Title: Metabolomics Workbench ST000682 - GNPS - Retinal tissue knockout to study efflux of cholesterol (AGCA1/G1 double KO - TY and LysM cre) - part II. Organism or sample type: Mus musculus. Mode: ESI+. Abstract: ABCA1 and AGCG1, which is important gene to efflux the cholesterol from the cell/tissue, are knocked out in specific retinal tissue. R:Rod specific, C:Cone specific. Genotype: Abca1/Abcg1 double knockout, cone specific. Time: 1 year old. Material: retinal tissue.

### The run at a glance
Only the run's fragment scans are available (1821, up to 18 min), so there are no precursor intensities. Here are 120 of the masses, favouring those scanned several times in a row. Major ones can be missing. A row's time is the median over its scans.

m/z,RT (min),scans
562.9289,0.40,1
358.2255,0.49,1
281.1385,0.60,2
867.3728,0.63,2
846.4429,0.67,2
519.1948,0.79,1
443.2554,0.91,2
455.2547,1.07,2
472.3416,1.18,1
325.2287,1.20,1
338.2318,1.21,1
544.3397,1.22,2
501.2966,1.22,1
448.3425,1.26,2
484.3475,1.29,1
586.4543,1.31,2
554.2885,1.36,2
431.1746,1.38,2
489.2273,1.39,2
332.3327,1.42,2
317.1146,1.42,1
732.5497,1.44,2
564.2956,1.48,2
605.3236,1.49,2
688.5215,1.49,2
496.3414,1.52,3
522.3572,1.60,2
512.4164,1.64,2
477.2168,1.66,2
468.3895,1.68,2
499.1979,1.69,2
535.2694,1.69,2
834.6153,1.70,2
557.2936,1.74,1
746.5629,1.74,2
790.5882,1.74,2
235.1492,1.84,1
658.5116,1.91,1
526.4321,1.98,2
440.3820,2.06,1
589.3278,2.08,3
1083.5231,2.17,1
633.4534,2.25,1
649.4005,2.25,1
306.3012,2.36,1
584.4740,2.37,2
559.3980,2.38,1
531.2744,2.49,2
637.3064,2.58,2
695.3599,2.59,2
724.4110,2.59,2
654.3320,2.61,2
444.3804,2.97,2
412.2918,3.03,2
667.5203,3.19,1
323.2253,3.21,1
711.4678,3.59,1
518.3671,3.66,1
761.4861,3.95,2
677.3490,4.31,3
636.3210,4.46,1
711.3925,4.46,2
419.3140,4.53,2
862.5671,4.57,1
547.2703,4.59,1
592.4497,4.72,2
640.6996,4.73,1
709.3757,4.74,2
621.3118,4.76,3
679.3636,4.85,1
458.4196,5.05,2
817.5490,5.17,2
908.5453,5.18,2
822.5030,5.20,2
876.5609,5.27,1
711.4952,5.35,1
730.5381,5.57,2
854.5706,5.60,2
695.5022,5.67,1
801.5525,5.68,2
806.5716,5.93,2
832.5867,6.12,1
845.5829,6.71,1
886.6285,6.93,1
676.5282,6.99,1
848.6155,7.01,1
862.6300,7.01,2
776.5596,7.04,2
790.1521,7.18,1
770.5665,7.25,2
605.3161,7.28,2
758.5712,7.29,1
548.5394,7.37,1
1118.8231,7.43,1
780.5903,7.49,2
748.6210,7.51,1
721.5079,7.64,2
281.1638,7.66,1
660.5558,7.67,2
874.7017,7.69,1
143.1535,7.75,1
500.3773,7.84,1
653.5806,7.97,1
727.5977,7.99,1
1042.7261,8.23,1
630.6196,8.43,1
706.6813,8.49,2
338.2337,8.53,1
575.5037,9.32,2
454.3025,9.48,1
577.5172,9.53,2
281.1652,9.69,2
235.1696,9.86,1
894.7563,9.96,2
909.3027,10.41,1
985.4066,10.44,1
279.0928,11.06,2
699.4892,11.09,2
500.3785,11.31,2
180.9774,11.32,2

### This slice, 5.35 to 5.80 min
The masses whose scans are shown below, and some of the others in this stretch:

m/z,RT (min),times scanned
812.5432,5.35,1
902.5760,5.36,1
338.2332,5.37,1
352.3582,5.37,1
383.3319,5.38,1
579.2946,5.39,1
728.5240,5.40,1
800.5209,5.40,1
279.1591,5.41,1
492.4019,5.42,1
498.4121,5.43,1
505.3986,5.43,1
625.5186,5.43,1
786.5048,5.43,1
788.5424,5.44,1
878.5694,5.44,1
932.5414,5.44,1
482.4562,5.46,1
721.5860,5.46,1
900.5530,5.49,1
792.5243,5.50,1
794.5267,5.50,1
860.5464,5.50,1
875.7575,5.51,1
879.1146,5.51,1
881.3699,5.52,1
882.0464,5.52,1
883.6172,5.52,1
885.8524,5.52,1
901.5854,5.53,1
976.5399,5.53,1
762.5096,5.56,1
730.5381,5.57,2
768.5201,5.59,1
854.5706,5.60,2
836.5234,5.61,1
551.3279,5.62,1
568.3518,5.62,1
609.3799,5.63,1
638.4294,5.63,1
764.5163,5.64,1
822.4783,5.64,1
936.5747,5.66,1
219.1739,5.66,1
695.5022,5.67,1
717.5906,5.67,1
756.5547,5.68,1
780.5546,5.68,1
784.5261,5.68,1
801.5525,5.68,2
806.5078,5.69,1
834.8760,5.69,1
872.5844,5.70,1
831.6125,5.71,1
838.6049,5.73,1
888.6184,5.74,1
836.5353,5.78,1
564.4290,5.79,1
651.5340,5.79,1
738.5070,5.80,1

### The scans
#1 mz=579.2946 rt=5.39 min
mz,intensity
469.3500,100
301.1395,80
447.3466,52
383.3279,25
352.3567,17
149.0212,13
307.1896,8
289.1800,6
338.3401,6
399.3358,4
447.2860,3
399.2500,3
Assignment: Composition C32H44NaO8+; not identified further. A better scan would help confirm this. Some main peaks are unassigned, so the spectrum may be mixed.

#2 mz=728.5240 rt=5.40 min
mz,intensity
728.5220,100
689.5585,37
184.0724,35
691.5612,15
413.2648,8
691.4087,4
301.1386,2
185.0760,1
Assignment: Composition C40H75NO8P+; not identified further.

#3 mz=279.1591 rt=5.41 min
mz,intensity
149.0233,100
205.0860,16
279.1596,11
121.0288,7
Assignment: Composition C16H23O4+; not identified further. Possibly formed in the source. Estimated probability 1.00.
Assigned peaks:
279.1596 precursor
205.0860 C12H13O3+
149.0233 C8H5O3+
121.0288 C7H5O2+

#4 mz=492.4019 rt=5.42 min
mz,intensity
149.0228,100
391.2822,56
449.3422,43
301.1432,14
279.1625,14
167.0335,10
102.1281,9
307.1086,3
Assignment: Best ion formula, uncertain: C30H54NO4+. A better scan would help confirm this. Estimated probability 0.70.
Assigned peaks:
391.2822 C24H39O4+
167.0335 C8H7O4+
149.0228 C8H5O3+
102.1281 C6H16N+

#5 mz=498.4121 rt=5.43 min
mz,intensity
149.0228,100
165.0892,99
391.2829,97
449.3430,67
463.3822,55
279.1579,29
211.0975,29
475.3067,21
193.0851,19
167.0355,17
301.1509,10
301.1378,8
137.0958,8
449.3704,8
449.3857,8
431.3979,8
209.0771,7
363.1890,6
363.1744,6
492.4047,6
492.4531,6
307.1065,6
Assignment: Best ion formula, uncertain: C29H56NO5+. A better scan would help confirm this. Some main peaks are unassigned, so the spectrum may be mixed.

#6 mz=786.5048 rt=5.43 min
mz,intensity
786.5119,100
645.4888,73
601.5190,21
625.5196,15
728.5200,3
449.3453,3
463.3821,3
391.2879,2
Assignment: Fragments are those of a phosphatidylethanolamine. Mass fits PE 40:9, C45H72NO8P, as [M+H]+.
Assigned peaks:
786.5119 precursor
645.4888 C43H65O4+
625.5196 C41H69O4+
601.5190 C39H69O4+

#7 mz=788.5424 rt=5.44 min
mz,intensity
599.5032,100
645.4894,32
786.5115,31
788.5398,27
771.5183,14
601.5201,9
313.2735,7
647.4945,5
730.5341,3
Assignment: Composition C42H79NO10P+; not identified further. Estimated probability 0.97. Likely class: Glycerophospholipids.
Assigned peaks:
788.5398 precursor
771.5183 C42H76O10P+
645.4894 C39H68NO4P+•
601.5201 C39H69O4+
599.5032 C39H67O4+
313.2735 C19H37O3+

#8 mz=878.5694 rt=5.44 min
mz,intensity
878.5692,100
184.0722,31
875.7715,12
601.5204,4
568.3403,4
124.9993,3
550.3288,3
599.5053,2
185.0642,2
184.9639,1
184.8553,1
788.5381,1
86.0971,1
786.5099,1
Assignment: PC 44:12, C52H80NO8P, [M+H]+; phosphatidylcholine by its class-specific fragments.
Assigned peaks:
878.5692 precursor
601.5204 C39H69O4+
599.5053 C39H67O4+
550.3288 C30H49NO6P+
184.0722 C5H15NO4P+
124.9993 C2H6O4P+

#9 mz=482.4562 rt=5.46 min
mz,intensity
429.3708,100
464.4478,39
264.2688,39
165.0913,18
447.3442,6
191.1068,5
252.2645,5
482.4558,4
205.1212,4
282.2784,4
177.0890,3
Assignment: ceramide; Cer 18:1;O2/12:0; C30H59NO3; [M+H]+.
Assigned peaks:
482.4558 precursor
464.4478 C30H58NO2+
264.2688 C18H34N+
165.0913 C10H13O2+

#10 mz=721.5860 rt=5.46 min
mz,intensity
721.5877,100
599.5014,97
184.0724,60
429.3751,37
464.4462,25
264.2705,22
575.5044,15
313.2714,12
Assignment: Best ion formula, uncertain: C39H82N2O7P+. A better scan would help confirm this. Estimated probability 0.83.
Assigned peaks:
721.5877 precursor
464.4462 C30H58NO2+
184.0724 C5H15NO4P+

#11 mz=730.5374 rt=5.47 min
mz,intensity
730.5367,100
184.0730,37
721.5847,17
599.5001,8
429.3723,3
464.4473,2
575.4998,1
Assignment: Lipid: PC 32:2 (C40H76NO8P, [M+H]+). Only the total of carbons and double bonds is known.
Assigned peaks:
730.5367 precursor
599.5001 C39H67O4+
464.4473 C30H58NO2+
429.3723 C29H49O2+
184.0730 C5H15NO4P+

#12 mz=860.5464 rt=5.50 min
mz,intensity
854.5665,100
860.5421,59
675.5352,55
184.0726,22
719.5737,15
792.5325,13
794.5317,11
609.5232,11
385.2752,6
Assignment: PS 42:8, C48H78NO10P, [M+H]+; phosphatidylserine by its class-specific fragments. Only the total of carbons and double bonds is known.
Assigned peaks:
860.5421 precursor
794.5317 C44H77NO9P+
385.2752 C25H37O3+

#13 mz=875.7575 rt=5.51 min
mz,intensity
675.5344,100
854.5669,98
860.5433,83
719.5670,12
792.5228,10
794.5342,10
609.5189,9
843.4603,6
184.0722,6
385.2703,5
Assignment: A weak lead: PC O-42:1, C50H100NO7P, [M+NH4]+. Some main peaks are unassigned, so the spectrum may be mixed.

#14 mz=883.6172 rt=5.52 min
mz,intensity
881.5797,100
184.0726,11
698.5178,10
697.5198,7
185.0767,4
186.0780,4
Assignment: C48H88N2O10P+; most likely C48H84NO10P as [M+NH4]+. No structure assigned. Some main peaks are unassigned, so the spectrum may be mixed.

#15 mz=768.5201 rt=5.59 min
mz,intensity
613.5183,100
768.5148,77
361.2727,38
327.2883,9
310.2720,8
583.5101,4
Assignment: Best ion formula, uncertain: C42H75NO9P+. Estimated probability 0.86. Likely class: Glycerophospholipids. A better scan would help confirm this.
Assigned peaks:
768.5148 precursor
613.5183 C40H69O4+
361.2727 C23H37O3+
327.2883 C20H39O3+

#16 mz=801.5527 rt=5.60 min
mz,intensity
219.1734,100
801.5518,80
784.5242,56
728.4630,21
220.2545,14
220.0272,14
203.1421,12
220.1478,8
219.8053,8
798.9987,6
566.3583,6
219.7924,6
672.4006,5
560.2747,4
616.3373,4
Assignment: [M+NH4]+ of C48H69N3O6; best candidate, uncertain: Irganox 3114, CC(C)(C)c1cc(Cn2c(=O)n(Cc3cc(C(C)(C)C)c(O)c(C(C)(C)C)c3)c(=O)n(Cc3cc(C(C)(C)C)c(O)c(C(C)(C)C)c3)c2=O)cc(C(C)(C)C)c1O. Estimated probability 0.66. Likely class: Benzene and substituted derivatives.
Assigned peaks:
801.5518 precursor
784.5242 C48H70N3O6+
728.4630 C44H62N3O6+
672.4006 C40H54N3O6+
616.3373 C36H46N3O6+
566.3583 C33H48N3O5+
560.2747 C32H38N3O6+
219.1734 C15H23O+
203.1421 C14H19O+
Structure candidates for C48H69N3O6 [M+NH4]+, most likely first:
Irganox 3114, CC(C)(C)c1cc(Cn2c(=O)n(Cc3cc(C(C)(C)C)c(O)c(C(C)(C)C)c3)c(=O)n(Cc3cc(C(C)(C)C)c(O)c(C(C)(C)C)c3)c2=O)cc(C(C)(C)C)c1O, p=0.66
none of these, p=0.34

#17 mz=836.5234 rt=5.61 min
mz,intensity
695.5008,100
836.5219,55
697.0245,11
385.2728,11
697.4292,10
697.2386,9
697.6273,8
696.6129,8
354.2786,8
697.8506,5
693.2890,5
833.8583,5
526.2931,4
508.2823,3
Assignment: Lipid: PE 44:12 (C49H74NO8P, [M+H]+).

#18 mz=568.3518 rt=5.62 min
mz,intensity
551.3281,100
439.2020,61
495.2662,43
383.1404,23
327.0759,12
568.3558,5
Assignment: C34H51NO4P+; most likely C34H47O4P as [M+NH4]+. No structure assigned. Estimated probability 0.90.
Assigned peaks:
568.3558 precursor
551.3281 C34H48O4P+
495.2662 C30H40O4P+
439.2020 C26H32O4P+
383.1404 C22H24O4P+
Structure candidates for C34H47O4P [M+NH4]+, most likely first:
bis(2,4-ditert-butylphenyl) phenyl phosphate, CC(C)(C)c1ccc(OP(=O)(Oc2ccccc2)Oc2ccc(C(C)(C)C)cc2C(C)(C)C)c(C(C)(C)C)c1, p=0.22
CC(C)(C)c1ccc(OP(=O)(Oc2ccc(C(C)(C)C)cc2)Oc2ccc(C(C)(C)C)cc2C(C)(C)C)cc1 (in silico), p=0.12
none of these, p=0.66

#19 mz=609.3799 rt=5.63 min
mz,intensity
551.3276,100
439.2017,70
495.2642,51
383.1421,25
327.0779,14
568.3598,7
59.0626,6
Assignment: Best ion formula, uncertain: C36H54N2O4P+. Another ion of the same compound would help confirm this. Estimated probability 0.83.
Assigned peaks:
551.3276 C34H48O4P+
495.2642 C30H40O4P+
439.2017 C26H32O4P+
383.1421 C22H24O4P+

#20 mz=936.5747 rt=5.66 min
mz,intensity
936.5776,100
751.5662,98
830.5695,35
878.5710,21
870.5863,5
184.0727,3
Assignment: Likely the lipid PS 48:12 (C54H82NO10P, [M+H]+). Estimated probability 0.80.
Assigned peaks:
936.5776 precursor
878.5710 C52H81NO8P+

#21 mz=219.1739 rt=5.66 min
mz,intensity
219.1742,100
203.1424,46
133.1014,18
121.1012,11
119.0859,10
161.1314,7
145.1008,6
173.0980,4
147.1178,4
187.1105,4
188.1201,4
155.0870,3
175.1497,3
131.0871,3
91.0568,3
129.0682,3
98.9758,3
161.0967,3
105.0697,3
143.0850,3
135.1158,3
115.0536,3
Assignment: Composition C15H23O+; not identified further. Estimated probability 1.00.
Assigned peaks:
219.1742 precursor
203.1424 C14H19O+
161.0967 C11H13O+
147.1178 C11H15+
145.1008 C11H13+
135.1158 C10H15+
133.1014 C10H13+
121.1012 C9H13+
119.0859 C9H11+
115.0536 C9H7+
105.0697 C8H9+

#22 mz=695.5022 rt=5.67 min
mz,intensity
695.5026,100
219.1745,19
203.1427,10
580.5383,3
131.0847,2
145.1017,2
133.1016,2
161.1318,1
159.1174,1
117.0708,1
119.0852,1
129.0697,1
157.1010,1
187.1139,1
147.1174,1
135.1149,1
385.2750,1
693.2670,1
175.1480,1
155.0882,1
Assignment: Low-mass fragments fit 161.1318 C12H17+, 159.1174 C12H15+, 145.1017 C11H13+, 133.1016 C10H13+, 131.0847 C10H11+, 117.0708 C9H9+. Formula: undetermined. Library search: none.

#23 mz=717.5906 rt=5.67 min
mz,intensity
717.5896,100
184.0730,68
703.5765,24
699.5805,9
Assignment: Fragments are those of a sphingomyelin. Mass fits SM 35:1;O2, C40H81N2O6P, as [M+H]+.
Assigned peaks:
717.5896 precursor
703.5765 C39H80N2O6P+
699.5805 C40H80N2O5P+
184.0730 C5H15NO4P+

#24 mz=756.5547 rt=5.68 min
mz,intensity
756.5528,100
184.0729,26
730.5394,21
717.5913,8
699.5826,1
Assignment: phosphatidylcholine; PC 34:3; C42H78NO8P; [M+H]+. Sum composition; the individual chains are not resolved.
Assigned peaks:
756.5528 precursor
730.5394 C40H77NO8P+
184.0729 C5H15NO4P+

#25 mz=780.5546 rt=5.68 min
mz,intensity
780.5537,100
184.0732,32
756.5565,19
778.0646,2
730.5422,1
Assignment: Lipid: PC 36:5 (C44H78NO8P, [M+H]+). Sum composition; the individual chains are not resolved.
Assigned peaks:
780.5537 precursor
730.5422 C40H77NO8P+
184.0732 C5H15NO4P+

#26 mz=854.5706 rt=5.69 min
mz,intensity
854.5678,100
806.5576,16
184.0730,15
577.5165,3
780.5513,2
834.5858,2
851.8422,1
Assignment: phosphatidylcholine; PC 42:10; C50H80NO8P; [M+H]+.
Assigned peaks:
854.5678 precursor
577.5165 C37H69O4+
184.0730 C5H15NO4P+

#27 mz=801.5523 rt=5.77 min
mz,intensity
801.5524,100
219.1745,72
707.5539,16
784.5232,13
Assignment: [M+NH4]+ of C48H69N3O6; best candidate, uncertain: Irganox 3114, CC(C)(C)c1cc(Cn2c(=O)n(Cc3cc(C(C)(C)C)c(O)c(C(C)(C)C)c3)c(=O)n(Cc3cc(C(C)(C)C)c(O)c(C(C)(C)C)c3)c2=O)cc(C(C)(C)C)c1O. Estimated probability 0.64. Likely class: Benzene and substituted derivatives.
Assigned peaks:
801.5524 precursor
784.5232 C48H70N3O6+
219.1745 C15H23O+
Structure candidates for C48H69N3O6 [M+NH4]+, most likely first:
Irganox 3114, CC(C)(C)c1cc(Cn2c(=O)n(Cc3cc(C(C)(C)C)c(O)c(C(C)(C)C)c3)c(=O)n(Cc3cc(C(C)(C)C)c(O)c(C(C)(C)C)c3)c2=O)cc(C(C)(C)C)c1O, p=0.64
none of these, p=0.36

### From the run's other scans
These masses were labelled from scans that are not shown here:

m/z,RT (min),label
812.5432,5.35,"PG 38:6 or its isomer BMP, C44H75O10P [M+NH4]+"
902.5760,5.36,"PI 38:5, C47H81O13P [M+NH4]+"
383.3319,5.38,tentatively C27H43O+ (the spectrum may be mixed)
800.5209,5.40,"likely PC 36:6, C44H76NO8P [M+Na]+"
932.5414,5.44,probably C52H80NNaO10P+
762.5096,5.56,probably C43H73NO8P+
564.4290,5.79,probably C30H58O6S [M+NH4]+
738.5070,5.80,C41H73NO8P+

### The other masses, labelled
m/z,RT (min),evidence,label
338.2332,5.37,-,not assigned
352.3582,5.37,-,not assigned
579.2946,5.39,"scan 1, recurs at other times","probably C32H44NaO8+ (the spectrum may be mixed) (perhaps background, or a peak's tail)"
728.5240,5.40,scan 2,probably C40H75NO8P+
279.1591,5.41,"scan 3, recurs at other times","C16H23O4+ (perhaps background, or a peak's tail)"
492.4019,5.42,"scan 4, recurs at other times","tentatively C30H54NO4+ (perhaps background, or a peak's tail)"
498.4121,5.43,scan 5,tentatively C29H56NO5+ (the spectrum may be mixed)
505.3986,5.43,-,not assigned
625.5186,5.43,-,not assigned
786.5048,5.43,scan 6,"PE 40:9, C45H72NO8P [M+H]+"
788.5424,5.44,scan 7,C42H79NO10P+
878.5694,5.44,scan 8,"PC 44:12, C52H80NO8P [M+H]+"
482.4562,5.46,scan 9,"Cer 18:1;O2/12:0, C30H59NO3 [M+H]+"
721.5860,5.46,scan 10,tentatively C39H82N2O7P+
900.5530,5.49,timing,probably [M+Na]+ of the molecule that gives 878.5694 (PC 44:12)
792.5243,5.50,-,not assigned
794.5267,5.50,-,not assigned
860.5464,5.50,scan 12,"PS 42:8, C48H78NO10P [M+H]+"
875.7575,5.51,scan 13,"tentatively PC O-42:1, C50H100NO7P [M+NH4]+ (the spectrum may be mixed)"
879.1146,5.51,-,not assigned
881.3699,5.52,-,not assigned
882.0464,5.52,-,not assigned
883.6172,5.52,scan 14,probably C48H84NO10P [M+NH4]+ (the spectrum may be mixed)
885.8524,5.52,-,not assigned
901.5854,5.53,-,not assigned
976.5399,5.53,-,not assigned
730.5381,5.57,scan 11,"PC 32:2, C40H76NO8P [M+H]+"
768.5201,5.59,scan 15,tentatively C42H75NO9P+
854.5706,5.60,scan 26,"PC 42:10, C50H80NO8P [M+H]+"
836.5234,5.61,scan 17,"PE 44:12, C49H74NO8P [M+H]+"
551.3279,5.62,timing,probably [M+H]+ of the molecule that gives 568.3518 (C34H47O4P)
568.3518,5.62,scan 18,probably C34H47O4P [M+NH4]+
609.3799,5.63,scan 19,tentatively C36H54N2O4P+
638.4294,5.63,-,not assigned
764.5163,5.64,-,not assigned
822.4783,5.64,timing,"probably [M+K]+ of the molecule that gives 801.5525 (tentatively Irganox 3114), usually a lab contaminant"
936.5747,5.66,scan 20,"likely PS 48:12, C54H82NO10P [M+H]+"
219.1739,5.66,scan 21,C15H23O+
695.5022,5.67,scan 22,not assigned
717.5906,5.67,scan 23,"SM 35:1;O2, C40H81N2O6P [M+H]+"
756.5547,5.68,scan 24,"PC 34:3, C42H78NO8P [M+H]+"
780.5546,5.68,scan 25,"PC 36:5, C44H78NO8P [M+H]+"
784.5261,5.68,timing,"probably [M+H]+ of the molecule that gives 801.5525 (tentatively Irganox 3114), usually a lab contaminant"
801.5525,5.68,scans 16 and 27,"tentatively Irganox 3114, C48H69N3O6 [M+NH4]+, usually a lab contaminant"
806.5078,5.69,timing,"probably [M+Na]+ of the molecule that gives 801.5525 (tentatively Irganox 3114), usually a lab contaminant"
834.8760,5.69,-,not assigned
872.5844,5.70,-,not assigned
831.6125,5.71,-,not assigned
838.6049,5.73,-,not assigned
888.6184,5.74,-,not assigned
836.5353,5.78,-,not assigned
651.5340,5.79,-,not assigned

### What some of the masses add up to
- At 5.44 min, 2 masses probably come from one molecule, PC 44:12 (C52H80NO8P): 878.5694 [M+H]+ and 900.5530 [M+Na]+.
- At 5.62 min, 2 masses probably come from one molecule, C34H47O4P: 568.3518 [M+NH4]+ and 551.3279 [M+H]+.
- At 5.68 min, 4 masses probably come from one molecule, tentatively Irganox 3114 (C48H69N3O6), usually a lab contaminant: 801.5525 [M+NH4]+, 784.5261 [M+H]+, 806.5078 [M+Na]+ and 822.4783 [M+K]+.